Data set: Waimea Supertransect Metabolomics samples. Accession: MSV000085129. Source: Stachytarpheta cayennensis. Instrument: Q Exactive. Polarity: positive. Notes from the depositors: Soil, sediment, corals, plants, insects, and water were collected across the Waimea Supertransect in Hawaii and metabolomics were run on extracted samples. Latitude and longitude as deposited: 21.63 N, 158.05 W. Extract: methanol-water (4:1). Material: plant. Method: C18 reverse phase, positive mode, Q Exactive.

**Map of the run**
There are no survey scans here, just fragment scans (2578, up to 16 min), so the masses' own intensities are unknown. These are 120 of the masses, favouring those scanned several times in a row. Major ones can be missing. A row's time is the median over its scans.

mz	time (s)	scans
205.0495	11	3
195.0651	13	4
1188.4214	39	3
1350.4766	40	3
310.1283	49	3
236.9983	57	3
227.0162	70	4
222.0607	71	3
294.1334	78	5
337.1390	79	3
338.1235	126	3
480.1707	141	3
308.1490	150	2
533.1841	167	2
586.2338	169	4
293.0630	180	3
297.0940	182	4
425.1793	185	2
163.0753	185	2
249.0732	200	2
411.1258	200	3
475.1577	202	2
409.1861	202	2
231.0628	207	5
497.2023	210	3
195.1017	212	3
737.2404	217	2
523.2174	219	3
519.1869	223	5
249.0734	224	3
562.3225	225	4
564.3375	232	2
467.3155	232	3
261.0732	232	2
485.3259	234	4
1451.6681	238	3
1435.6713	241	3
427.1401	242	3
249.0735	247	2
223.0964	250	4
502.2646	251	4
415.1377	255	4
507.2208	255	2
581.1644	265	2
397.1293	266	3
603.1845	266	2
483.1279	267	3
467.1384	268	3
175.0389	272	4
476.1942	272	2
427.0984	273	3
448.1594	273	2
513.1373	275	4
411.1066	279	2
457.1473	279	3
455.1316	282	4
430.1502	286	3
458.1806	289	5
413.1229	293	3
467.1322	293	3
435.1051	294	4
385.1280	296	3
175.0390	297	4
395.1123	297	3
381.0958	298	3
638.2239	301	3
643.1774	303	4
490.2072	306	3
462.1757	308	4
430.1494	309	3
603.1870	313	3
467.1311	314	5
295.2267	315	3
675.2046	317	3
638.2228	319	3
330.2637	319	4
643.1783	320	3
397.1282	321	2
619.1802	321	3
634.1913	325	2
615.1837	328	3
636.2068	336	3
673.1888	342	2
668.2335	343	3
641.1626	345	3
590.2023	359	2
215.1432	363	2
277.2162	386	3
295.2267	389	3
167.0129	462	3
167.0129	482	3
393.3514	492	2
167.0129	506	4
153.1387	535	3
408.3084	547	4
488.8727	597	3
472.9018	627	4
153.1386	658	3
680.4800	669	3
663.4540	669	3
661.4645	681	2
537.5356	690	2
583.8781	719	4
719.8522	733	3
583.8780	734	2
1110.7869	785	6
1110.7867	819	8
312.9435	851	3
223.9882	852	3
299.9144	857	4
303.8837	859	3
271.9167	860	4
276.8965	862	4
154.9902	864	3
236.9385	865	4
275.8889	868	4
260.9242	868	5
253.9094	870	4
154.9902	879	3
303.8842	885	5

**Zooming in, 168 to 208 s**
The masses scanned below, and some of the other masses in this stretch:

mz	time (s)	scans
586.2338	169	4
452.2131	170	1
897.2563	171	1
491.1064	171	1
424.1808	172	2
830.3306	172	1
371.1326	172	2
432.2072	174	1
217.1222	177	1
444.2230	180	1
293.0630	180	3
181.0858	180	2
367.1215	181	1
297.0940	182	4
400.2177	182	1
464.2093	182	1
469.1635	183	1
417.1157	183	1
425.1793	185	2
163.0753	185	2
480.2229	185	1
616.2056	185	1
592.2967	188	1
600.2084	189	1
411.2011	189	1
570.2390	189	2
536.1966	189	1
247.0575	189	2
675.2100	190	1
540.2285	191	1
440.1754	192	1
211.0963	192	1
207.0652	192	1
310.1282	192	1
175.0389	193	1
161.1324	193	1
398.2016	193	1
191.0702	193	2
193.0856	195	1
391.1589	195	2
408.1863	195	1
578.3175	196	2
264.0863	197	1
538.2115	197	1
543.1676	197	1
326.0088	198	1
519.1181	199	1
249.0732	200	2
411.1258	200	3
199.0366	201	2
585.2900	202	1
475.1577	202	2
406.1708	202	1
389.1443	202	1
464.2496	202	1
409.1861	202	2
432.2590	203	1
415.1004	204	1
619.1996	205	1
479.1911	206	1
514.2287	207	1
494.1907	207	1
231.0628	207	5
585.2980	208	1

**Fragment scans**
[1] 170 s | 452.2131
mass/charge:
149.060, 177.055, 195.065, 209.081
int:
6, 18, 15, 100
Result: [M+NH4]+ of C19H30O11; a weak lead is 7-O-Ethylmorroniside, CCOC1CC2C(C(=O)OC)=COC(OC3OC(CO)C(O)C(O)C3O)C2C(C)O1 or something close to it. Class: Prenol lipids.
Annotated peaks:
- 209.081: C11H13O4+
- 195.065: C10H11O4+
- 177.055: C10H9O3+
- 149.060: C9H9O2+
Candidates for C19H30O11 [M+NH4]+, with the chance of each:
- 0.36 7-O-Ethylmorroniside, CCOC1CC2C(C(=O)OC)=COC(OC3OC(CO)C(O)C(O)C3O)C2C(C)O1
- 0.04 Secologanin dimethyl acetal, C=CC1C(OC2OC(CO)C(O)C(O)C2O)OC=C(C(=O)OC)C1CC(OC)OC
- 0.04 CCOC1CC(C)(O)C2C(OC3OC(CO)C(O)C(O)C3O)OC=C(C(=O)OC)C12 (in silico)
- 0.03 CCOC1(C)CC(O)C2C(C(=O)OC)=COC(OC3OC(CO)C(O)C(O)C3O)C21 (in silico)
- 0.53 something else

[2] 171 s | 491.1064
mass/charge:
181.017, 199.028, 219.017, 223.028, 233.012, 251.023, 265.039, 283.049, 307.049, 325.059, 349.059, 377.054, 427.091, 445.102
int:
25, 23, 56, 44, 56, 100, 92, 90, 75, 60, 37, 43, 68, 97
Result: Reads as metal adduct ion.

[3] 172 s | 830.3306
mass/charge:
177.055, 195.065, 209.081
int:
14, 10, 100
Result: Ion formula probably C34H56NO22+. Another ion of the same compound would help confirm this.
Annotated peaks:
- 209.081: C11H13O4+
- 195.065: C10H11O4+
- 177.055: C10H9O3+

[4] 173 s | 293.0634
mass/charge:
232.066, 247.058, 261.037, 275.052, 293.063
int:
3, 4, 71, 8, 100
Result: Ion C12H14NaO7+, likely [M+Na]+ of C12H14O7; structure open.
Annotated peaks:
- 293.063: C12H14NaO7+ (precursor)
- 275.052: C12H12NaO6+
- 261.037: C11H10NaO6+
- 247.058: C11H12NaO5+

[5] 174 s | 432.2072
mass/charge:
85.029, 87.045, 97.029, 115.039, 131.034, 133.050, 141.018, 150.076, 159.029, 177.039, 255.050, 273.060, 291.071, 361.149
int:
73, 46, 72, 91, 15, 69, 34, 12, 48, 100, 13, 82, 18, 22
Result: Ion C16H34NO12+, likely [M+NH4]+ of C16H30O12; structure open.
Annotated peaks:
- 361.149: C16H25O9+
- 177.039: C6H9O6+
- 159.029: C6H7O5+
- 150.076: C5H12NO4+
- 141.018: C6H5O4+
- 133.050: C5H9O4+
- 131.034: C5H7O4+
- 115.039: C5H7O3+
- 97.029: C5H5O2+
- 87.045: C4H7O2+
- 85.029: C4H5O2+

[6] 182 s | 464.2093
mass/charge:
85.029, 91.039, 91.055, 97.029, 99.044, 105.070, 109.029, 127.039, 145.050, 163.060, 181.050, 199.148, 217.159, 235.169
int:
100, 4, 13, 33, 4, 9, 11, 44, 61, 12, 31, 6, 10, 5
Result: Ion formula probably C18H35NNaO11+. Another ion of the same compound would help confirm this.
Annotated peaks:
- 235.169: C15H23O2+
- 217.159: C15H21O+
- 199.148: C15H19+
- 181.050: C9H9O4+
- 163.060: C6H11O5+
- 145.050: C6H9O4+
- 127.039: C6H7O3+
- 109.029: C6H5O2+
- 105.070: C8H9+
- 99.044: C5H7O2+
- 97.029: C5H5O2+
- 91.055: C7H7+
- 91.039: C3H7O3+
- 85.029: C4H5O2+

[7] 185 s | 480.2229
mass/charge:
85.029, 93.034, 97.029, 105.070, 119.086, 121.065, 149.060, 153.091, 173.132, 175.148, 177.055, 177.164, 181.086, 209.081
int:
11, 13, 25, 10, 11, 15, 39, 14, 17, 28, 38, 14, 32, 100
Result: Ion formula probably C24H34NO9+.
Annotated peaks:
- 209.081: C11H13O4+
- 181.086: C10H13O3+
- 177.164: C13H21+
- 177.055: C10H9O3+
- 175.148: C13H19+
- 173.132: C13H17+
- 153.091: C9H13O2+
- 149.060: C9H9O2+
- 121.065: C8H9O+
- 119.086: C9H11+
- 105.070: C8H9+
- 97.029: C5H5O2+
- 93.034: C6H5O+
- 85.029: C4H5O2+

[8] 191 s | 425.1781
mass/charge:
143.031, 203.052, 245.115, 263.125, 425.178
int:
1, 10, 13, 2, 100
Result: Ion C19H30NaO9+, likely [M+Na]+ of C19H30O9; structure open.
Annotated peaks:
- 425.178: C19H30NaO9+ (precursor)
- 263.125: C13H20NaO4+
- 245.115: C13H18NaO3+
- 203.052: C6H12NaO6+
- 143.031: C4H8NaO4+

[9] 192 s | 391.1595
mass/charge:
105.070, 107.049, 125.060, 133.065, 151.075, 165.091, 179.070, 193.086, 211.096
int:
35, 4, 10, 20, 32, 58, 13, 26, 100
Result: Ion C17H27O10+, likely [M+H]+ of C17H26O10; structure open. Class: Prenol lipids.
Annotated peaks:
- 211.096: C11H15O4+
- 193.086: C11H13O3+
- 179.070: C10H11O3+
- 165.091: C10H13O2+
- 151.075: C9H11O2+
- 133.065: C9H9O+
- 125.060: C7H9O2+
- 107.049: C7H7O+
- 105.070: C8H9+
Candidates for C17H26O10 [M+H]+, with the chance of each:
- 0.17 Mussaenoside, COC(=O)C1=COC(OC2OC(CO)C(O)C(O)C2O)C2C1CCC2(C)O
- 0.08 COC(=O)C1COC(OC2OC(CO)C(O)C(O)C2O)C2C(CO)=CCC12
- 0.05 COC(=O)C1COC(=O)C2C(C)CC(OC3OC(CO)C(O)C(O)C3O)C12
- 0.05 COC(=O)C1=COC(OCC2OC(O)C(O)C(O)C2O)C2C1CCC2(C)O
- 0.65 something else

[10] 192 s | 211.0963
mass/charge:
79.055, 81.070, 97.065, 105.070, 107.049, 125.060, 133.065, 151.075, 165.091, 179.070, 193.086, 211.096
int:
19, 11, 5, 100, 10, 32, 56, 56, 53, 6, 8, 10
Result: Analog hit: 1-acetyl-2,4-dimethoxybenzene | COc1ccc(C(C)=O)c(OC)c1 | [M+H]+ | delta +30.0106 | +CH2O. So [M+H]+ of C11H14O4. Treat the relationship as a lead only.
Annotated peaks:
- 211.096: C11H15O4+ (precursor)
- 193.086: C11H13O3+
- 165.091: C10H13O2+
- 151.075: C9H11O2+
- 133.065: C9H9O+
- 125.060: C7H9O2+
- 107.049: C7H7O+
- 105.070: C8H9+
- 79.055: C6H7+

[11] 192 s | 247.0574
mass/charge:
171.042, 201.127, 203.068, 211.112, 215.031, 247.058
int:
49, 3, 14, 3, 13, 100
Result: Ion C11H12NaO5+, likely [M+Na]+ of C11H12O5; structure open.
Annotated peaks:
- 247.058: C11H12NaO5+ (precursor)
- 215.031: C10H8NaO4+
- 203.068: C10H12NaO3+
- 171.042: C9H8NaO2+

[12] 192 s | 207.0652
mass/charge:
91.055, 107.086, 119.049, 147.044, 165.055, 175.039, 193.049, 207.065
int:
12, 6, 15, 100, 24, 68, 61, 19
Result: Ion formula C11H11O4+; adduct and structure open.
Annotated peaks:
- 207.065: C11H11O4+ (precursor)
- 193.049: C10H9O4+
- 175.039: C10H7O3+
- 165.055: C9H9O3+
- 147.044: C9H7O2+
- 119.049: C8H7O+
- 107.086: C8H11+
- 91.055: C7H7+

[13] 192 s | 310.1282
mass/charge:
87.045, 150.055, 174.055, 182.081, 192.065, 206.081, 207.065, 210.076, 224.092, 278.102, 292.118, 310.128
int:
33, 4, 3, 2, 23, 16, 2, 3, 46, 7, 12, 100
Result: Ion formula C15H20NO6+; adduct and structure open.
Annotated peaks:
- 310.128: C15H20NO6+ (precursor)
- 292.118: C15H18NO5+
- 224.092: C11H14NO4+
- 210.076: C10H12NO4+
- 207.065: C11H11O4+
- 206.081: C11H12NO3+
- 192.065: C10H10NO3+
- 182.081: C9H12NO3+
- 174.055: C10H8NO2+
- 150.055: C8H8NO2+
- 87.045: C4H7O2+

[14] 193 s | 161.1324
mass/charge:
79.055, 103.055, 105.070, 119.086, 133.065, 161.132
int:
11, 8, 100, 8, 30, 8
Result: Ion formula C12H17+; adduct and structure open.
Annotated peaks:
- 161.132: C12H17+ (precursor)
- 119.086: C9H11+
- 105.070: C8H9+
- 103.055: C8H7+
- 79.055: C6H7+
Candidates for C12H18O [M+H-H2O]+, with the chance of each:
- 0.13 1-ethenyl-2-methyl-5-prop-1-en-2-ylcyclohex-2-en-1-ol, C=CC1(O)CC(C(=C)C)CC=C1C
- 0.07 CC1(C)C2CC=C(C3(O)CC3)C1C2
- 0.04 3-(6,6-dimethyl-2-bicyclo[3.1.1]hept-2-enyl)prop-2-en-1-ol, CC1(C)C2CC=C(C=CCO)C1C2
- 0.03 4,7-dimethyl-2,3,4,4a,5,6-hexahydronaphthalen-2-ol, CC1=CC2=CC(O)CC(C)C2CC1
- 0.73 something else

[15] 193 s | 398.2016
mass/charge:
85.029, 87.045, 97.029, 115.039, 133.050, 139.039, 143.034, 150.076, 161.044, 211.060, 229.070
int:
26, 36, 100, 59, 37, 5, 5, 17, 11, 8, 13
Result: Ion C16H32NO10+, likely [M+NH4]+ of C16H28O10; structure open.
Annotated peaks:
- 211.060: C10H11O5+
- 161.044: C6H9O5+
- 150.076: C5H12NO4+
- 143.034: C6H7O4+
- 139.039: C7H7O3+
- 133.050: C5H9O4+
- 115.039: C5H7O3+
- 97.029: C5H5O2+
- 87.045: C4H7O2+
- 85.029: C4H5O2+

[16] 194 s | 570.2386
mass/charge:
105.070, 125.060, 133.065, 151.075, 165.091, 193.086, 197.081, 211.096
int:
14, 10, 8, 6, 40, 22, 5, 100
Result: Ion C23H40NO15+, likely [M+NH4]+ of C23H36O15; structure open. Class: Prenol lipids.
Annotated peaks:
- 211.096: C11H15O4+
- 197.081: C10H13O4+
- 193.086: C11H13O3+
- 165.091: C10H13O2+
- 151.075: C9H11O2+
- 133.065: C9H9O+
- 125.060: C7H9O2+
- 105.070: C8H9+

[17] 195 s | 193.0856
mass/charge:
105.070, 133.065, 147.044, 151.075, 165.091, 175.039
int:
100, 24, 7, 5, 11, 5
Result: Comes out with scan 10, and the two masses fit one molecule, C11H14O4, as [M+H]+ there and [M+H-H2O]+ here. The ion is then C11H13O3+.
Annotated peaks:
- 165.091: C10H13O2+
- 151.075: C9H11O2+
- 147.044: C9H7O2+
- 133.065: C9H9O+
- 105.070: C8H9+

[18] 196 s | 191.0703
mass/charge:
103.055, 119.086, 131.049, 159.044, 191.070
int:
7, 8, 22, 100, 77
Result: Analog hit: Sinapyl alcohol | COc1cc(C=CCO)cc(OC)c1O | [M+H-H2O]+ | delta -2.0157 | -H2. Ion formula C11H11O3+. Treat the relationship as a lead only.
Annotated peaks:
- 191.070: C11H11O3+ (precursor)
- 159.044: C10H7O2+
- 131.049: C9H7O+
- 119.086: C9H11+
- 103.055: C8H7+

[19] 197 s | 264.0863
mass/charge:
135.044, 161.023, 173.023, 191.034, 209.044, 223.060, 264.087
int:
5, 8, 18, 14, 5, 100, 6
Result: Ion formula C13H14NO5+; adduct and structure open. Another ion of the same compound would help confirm this.
Annotated peaks:
- 264.087: C13H14NO5+ (precursor)
- 223.060: C11H11O5+
- 209.044: C10H9O5+
- 191.034: C10H7O4+
- 161.023: C9H5O3+
- 135.044: C8H7O2+

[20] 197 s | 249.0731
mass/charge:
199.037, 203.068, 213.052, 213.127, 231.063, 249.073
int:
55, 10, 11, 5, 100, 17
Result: Tentatively Genipin, COC(=O)C1=COC(O)C2C(CO)=CCC12 (C11H14O5, [M+Na]+). Class: Prenol lipids.
Annotated peaks:
- 249.073: C11H14NaO5+ (precursor)
- 231.063: C11H12NaO4+
- 203.068: C10H12NaO3+
Candidates for C11H14O5 [M+Na]+, with the chance of each:
- 0.58 Genipin, COC(=O)C1=COC(O)C2C(CO)=CCC12
- 0.07 COC(=O)C1=C2CCC(C)=C2C(O)OC1O
- 0.35 something else

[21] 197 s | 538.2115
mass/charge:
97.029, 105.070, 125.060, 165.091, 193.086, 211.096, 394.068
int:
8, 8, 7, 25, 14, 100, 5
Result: Ion C22H36NO14+, likely [M+NH4]+ of C22H32O14; structure open. Class: Prenol lipids.
Annotated peaks:
- 211.096: C11H15O4+
- 193.086: C11H13O3+
- 165.091: C10H13O2+
- 125.060: C7H9O2+
- 105.070: C8H9+
- 97.029: C5H5O2+

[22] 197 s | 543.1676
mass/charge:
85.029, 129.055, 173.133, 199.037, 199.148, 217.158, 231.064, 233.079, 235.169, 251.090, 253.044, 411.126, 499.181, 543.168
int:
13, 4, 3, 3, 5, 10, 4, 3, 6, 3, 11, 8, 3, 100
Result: Elutes with scan 21, and together they fit one molecule, C22H32O14, as [M+NH4]+ there and [M+Na]+ here. That would make the ion C22H32NaO14+.
Annotated peaks:
- 543.168: C22H32NaO14+ (precursor)
- 499.181: C21H32NaO12+
- 251.090: C11H16NaO5+
- 235.169: C15H23O2+
- 233.079: C11H14NaO4+
- 231.064: C11H12NaO4+
- 217.158: C15H21O+
- 199.148: C15H19+
- 199.037: C10H8NaO3+
- 173.133: C13H17+
- 129.055: C6H9O3+
- 85.029: C4H5O2+

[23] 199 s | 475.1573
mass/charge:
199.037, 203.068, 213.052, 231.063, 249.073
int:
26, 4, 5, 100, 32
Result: Elutes with scan 20, and the two masses fit one molecule, C11H14O5, as [M+Na]+ there and [2M+Na]+ here. The ion is then C22H28NaO10+.
Annotated peaks:
- 249.073: C11H14NaO5+
- 231.063: C11H12NaO4+
- 213.052: C11H10NaO3+
- 203.068: C10H12NaO3+
- 199.037: C10H8NaO3+

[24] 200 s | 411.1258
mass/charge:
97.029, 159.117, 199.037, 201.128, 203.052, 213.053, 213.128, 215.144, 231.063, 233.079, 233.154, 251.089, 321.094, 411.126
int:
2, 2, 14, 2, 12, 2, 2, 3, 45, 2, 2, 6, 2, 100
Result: Ion C17H24NaO10+, likely [M+Na]+ of C17H24O10; structure open.
Annotated peaks:
- 411.126: C17H24NaO10+ (precursor)
- 251.089: C11H16NaO5+
- 233.079: C11H14NaO4+
- 231.063: C11H12NaO4+
- 215.144: C15H19O+
- 213.128: C15H17O+
- 213.053: C11H10NaO3+
- 203.052: C6H12NaO6+
- 201.128: C14H17O+
- 199.037: C10H8NaO3+
- 159.117: C12H15+
- 97.029: C5H5O2+
Candidates for C17H24O10 [M+Na]+, with the chance of each:
- 0.10 COC(=O)C1=COC(OC2OC(CO)C(O)C(O)C2O)C2C1=CCC2(C)O
- 0.90 something else

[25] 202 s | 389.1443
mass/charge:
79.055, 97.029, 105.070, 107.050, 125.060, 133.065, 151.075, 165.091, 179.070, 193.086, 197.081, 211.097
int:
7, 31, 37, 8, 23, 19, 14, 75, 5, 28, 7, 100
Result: Comes out with scan 24, and together they fit one molecule, C17H24O10, as [M+Na]+ there and [M+H]+ here. So this ion is probably C17H25O10+.
Annotated peaks:
- 211.097: C11H15O4+
- 197.081: C10H13O4+
- 193.086: C11H13O3+
- 179.070: C10H11O3+
- 165.091: C10H13O2+
- 151.075: C9H11O2+
- 133.065: C9H9O+
- 125.060: C7H9O2+
- 107.050: C7H7O+
- 105.070: C8H9+
- 97.029: C5H5O2+
- 79.055: C6H7+

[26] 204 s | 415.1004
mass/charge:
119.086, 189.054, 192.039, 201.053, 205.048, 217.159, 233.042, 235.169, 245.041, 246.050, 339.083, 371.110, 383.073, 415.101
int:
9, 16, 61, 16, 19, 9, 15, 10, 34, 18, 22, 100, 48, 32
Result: Ion C19H20NaO9+, likely [M+Na]+ of C19H20O9; structure open.
Annotated peaks:
- 415.101: C19H20NaO9+ (precursor)
- 371.110: C18H20NaO7+
- 246.050: C11H11NaO5+•
- 233.042: C10H10NaO5+
- 205.048: C9H10NaO4+
- 201.053: C10H10NaO3+
- 192.039: C8H9NaO4+•
- 189.054: C11H9O3+
- 119.086: C9H11+

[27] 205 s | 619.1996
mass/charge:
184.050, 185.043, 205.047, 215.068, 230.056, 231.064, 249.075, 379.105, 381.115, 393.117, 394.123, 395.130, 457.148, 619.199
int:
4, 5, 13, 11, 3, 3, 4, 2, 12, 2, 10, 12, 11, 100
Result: Ion C28H36NaO14+, likely [M+Na]+ of C28H36O14; structure open.
Annotated peaks:
- 619.199: C28H36NaO14+ (precursor)
- 457.148: C22H26NaO9+
- 393.117: C17H22NaO9+
- 249.075: C11H14NaO5+
- 231.064: C11H12NaO4+
- 230.056: C11H11NaO4+•
- 215.068: C11H12NaO3+
- 205.047: C9H10NaO4+
- 185.043: C6H10NaO5+
- 184.050: C10H9NaO2+•

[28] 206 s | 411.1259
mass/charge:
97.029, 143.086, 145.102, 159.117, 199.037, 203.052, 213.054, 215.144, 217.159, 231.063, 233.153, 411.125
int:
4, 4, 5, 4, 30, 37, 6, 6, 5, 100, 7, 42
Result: Ion C17H24NaO10+, likely [M+Na]+ of C17H24O10; structure open.
Annotated peaks:
- 411.125: C17H24NaO10+ (precursor)
- 231.063: C11H12NaO4+
- 215.144: C15H19O+
- 213.054: C11H10NaO3+
- 203.052: C6H12NaO6+
- 199.037: C10H8NaO3+
- 159.117: C12H15+
- 145.102: C11H13+
- 143.086: C11H11+
- 97.029: C5H5O2+
Candidates for C17H24O10 [M+Na]+, with the chance of each:
- 0.10 COC(=O)C1=COC(OC2OC(CO)C(O)C(O)C2O)C2C1=CCC2(C)O
- 0.90 something else

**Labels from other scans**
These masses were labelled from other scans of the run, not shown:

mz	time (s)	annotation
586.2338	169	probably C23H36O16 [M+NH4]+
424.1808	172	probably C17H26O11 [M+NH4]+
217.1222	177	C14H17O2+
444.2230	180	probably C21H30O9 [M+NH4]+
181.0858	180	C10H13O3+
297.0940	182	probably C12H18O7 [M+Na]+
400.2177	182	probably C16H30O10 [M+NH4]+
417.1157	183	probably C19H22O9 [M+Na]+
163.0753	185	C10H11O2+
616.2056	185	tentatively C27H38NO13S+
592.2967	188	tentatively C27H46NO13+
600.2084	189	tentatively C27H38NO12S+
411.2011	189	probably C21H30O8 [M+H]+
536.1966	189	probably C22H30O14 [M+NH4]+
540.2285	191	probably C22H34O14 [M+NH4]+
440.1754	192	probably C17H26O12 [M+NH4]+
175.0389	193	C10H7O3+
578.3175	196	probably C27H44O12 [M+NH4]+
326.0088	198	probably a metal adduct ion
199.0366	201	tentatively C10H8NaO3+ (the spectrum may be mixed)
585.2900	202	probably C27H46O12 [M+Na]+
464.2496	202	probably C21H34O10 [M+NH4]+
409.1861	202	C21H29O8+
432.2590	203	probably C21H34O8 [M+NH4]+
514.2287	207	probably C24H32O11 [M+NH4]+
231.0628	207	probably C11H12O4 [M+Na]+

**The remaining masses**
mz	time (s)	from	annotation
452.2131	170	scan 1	tentatively 7-O-Ethylmorroniside or an isomer, C19H30O11 [M+NH4]+
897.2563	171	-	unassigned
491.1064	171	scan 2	probably a metal adduct ion
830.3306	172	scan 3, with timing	probably [2M+NH4]+ of the molecule that gives 424.1808 (C17H26O11)
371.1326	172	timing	probably [M+H-2H2O]+ of the molecule that gives 424.1808 (C17H26O11)
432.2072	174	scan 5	probably C16H30O12 [M+NH4]+
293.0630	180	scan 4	probably C12H14O7 [M+Na]+
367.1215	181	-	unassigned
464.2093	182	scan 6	tentatively C18H35NNaO11+
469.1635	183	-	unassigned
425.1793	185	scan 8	probably C19H30O9 [M+Na]+
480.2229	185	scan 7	tentatively C24H34NO9+
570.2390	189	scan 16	probably C23H36O15 [M+NH4]+
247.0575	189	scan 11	probably C11H12O5 [M+Na]+
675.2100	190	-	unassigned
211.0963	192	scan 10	probably C11H14O4 [M+H]+
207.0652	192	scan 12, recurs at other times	C11H11O4+ (perhaps background, or a peak's tail)
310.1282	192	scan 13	C15H20NO6+
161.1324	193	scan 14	C12H17+
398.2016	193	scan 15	probably C16H28O10 [M+NH4]+
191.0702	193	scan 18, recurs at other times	C11H11O3+ (perhaps background, or a peak's tail)
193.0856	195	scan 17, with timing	probably [M+H-H2O]+ of the molecule that gives 211.0963 (C11H14O4)
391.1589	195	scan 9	probably C17H26O10 [M+H]+
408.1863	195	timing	probably [M+NH4]+ of the molecule that gives 391.1589 (C17H26O10)
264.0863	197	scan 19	probably C13H14NO5+
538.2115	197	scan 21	probably C22H32O14 [M+NH4]+
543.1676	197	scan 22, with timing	probably [M+Na]+ of the molecule that gives 538.2115 (C22H32O14)
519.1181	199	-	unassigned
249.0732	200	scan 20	tentatively Genipin, C11H14O5 [M+Na]+
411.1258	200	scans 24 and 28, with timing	probably [M+Na]+ of the molecule that gives 389.1443 (C17H24O10)
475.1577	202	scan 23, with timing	probably [2M+Na]+ of the molecule that gives 249.0732 (tentatively Genipin)
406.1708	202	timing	probably [M+NH4]+ of the molecule that gives 389.1443 (C17H24O10)
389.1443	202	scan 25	probably C17H24O10 [M+H]+
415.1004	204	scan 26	probably C19H20O9 [M+Na]+
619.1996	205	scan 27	probably C28H36O14 [M+Na]+
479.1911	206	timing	probably [M+H-H2O]+ of the molecule that gives 514.2287 (C24H32O11)
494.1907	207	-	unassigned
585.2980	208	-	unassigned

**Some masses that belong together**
- At 172 s, 3 masses probably come from one molecule, C17H26O11: 424.1808 [M+NH4]+, 371.1326 [M+H-2H2O]+ and 830.3306 [2M+NH4]+.
- At 192 s, 2 masses probably come from one molecule, C11H14O4: 211.0963 [M+H]+ and 193.0856 [M+H-H2O]+.
- At 195 s, 2 masses probably come from one molecule, C17H26O10: 391.1589 [M+H]+ and 408.1863 [M+NH4]+.
- At 197 s, 2 masses probably come from one molecule, C22H32O14: 538.2115 [M+NH4]+ and 543.1676 [M+Na]+.
- At 200 s, 2 masses probably come from one molecule, tentatively Genipin (C11H14O5): 249.0732 [M+Na]+ and 475.1577 [2M+Na]+.
- At 202 s, 3 masses probably come from one molecule, C17H24O10: 389.1443 [M+H]+, 411.1258 [M+Na]+ and 406.1708 [M+NH4]+.
- At 207 s, 2 masses probably come from one molecule, C24H32O11: 514.2287 [M+NH4]+ and 479.1911 [M+H-H2O]+.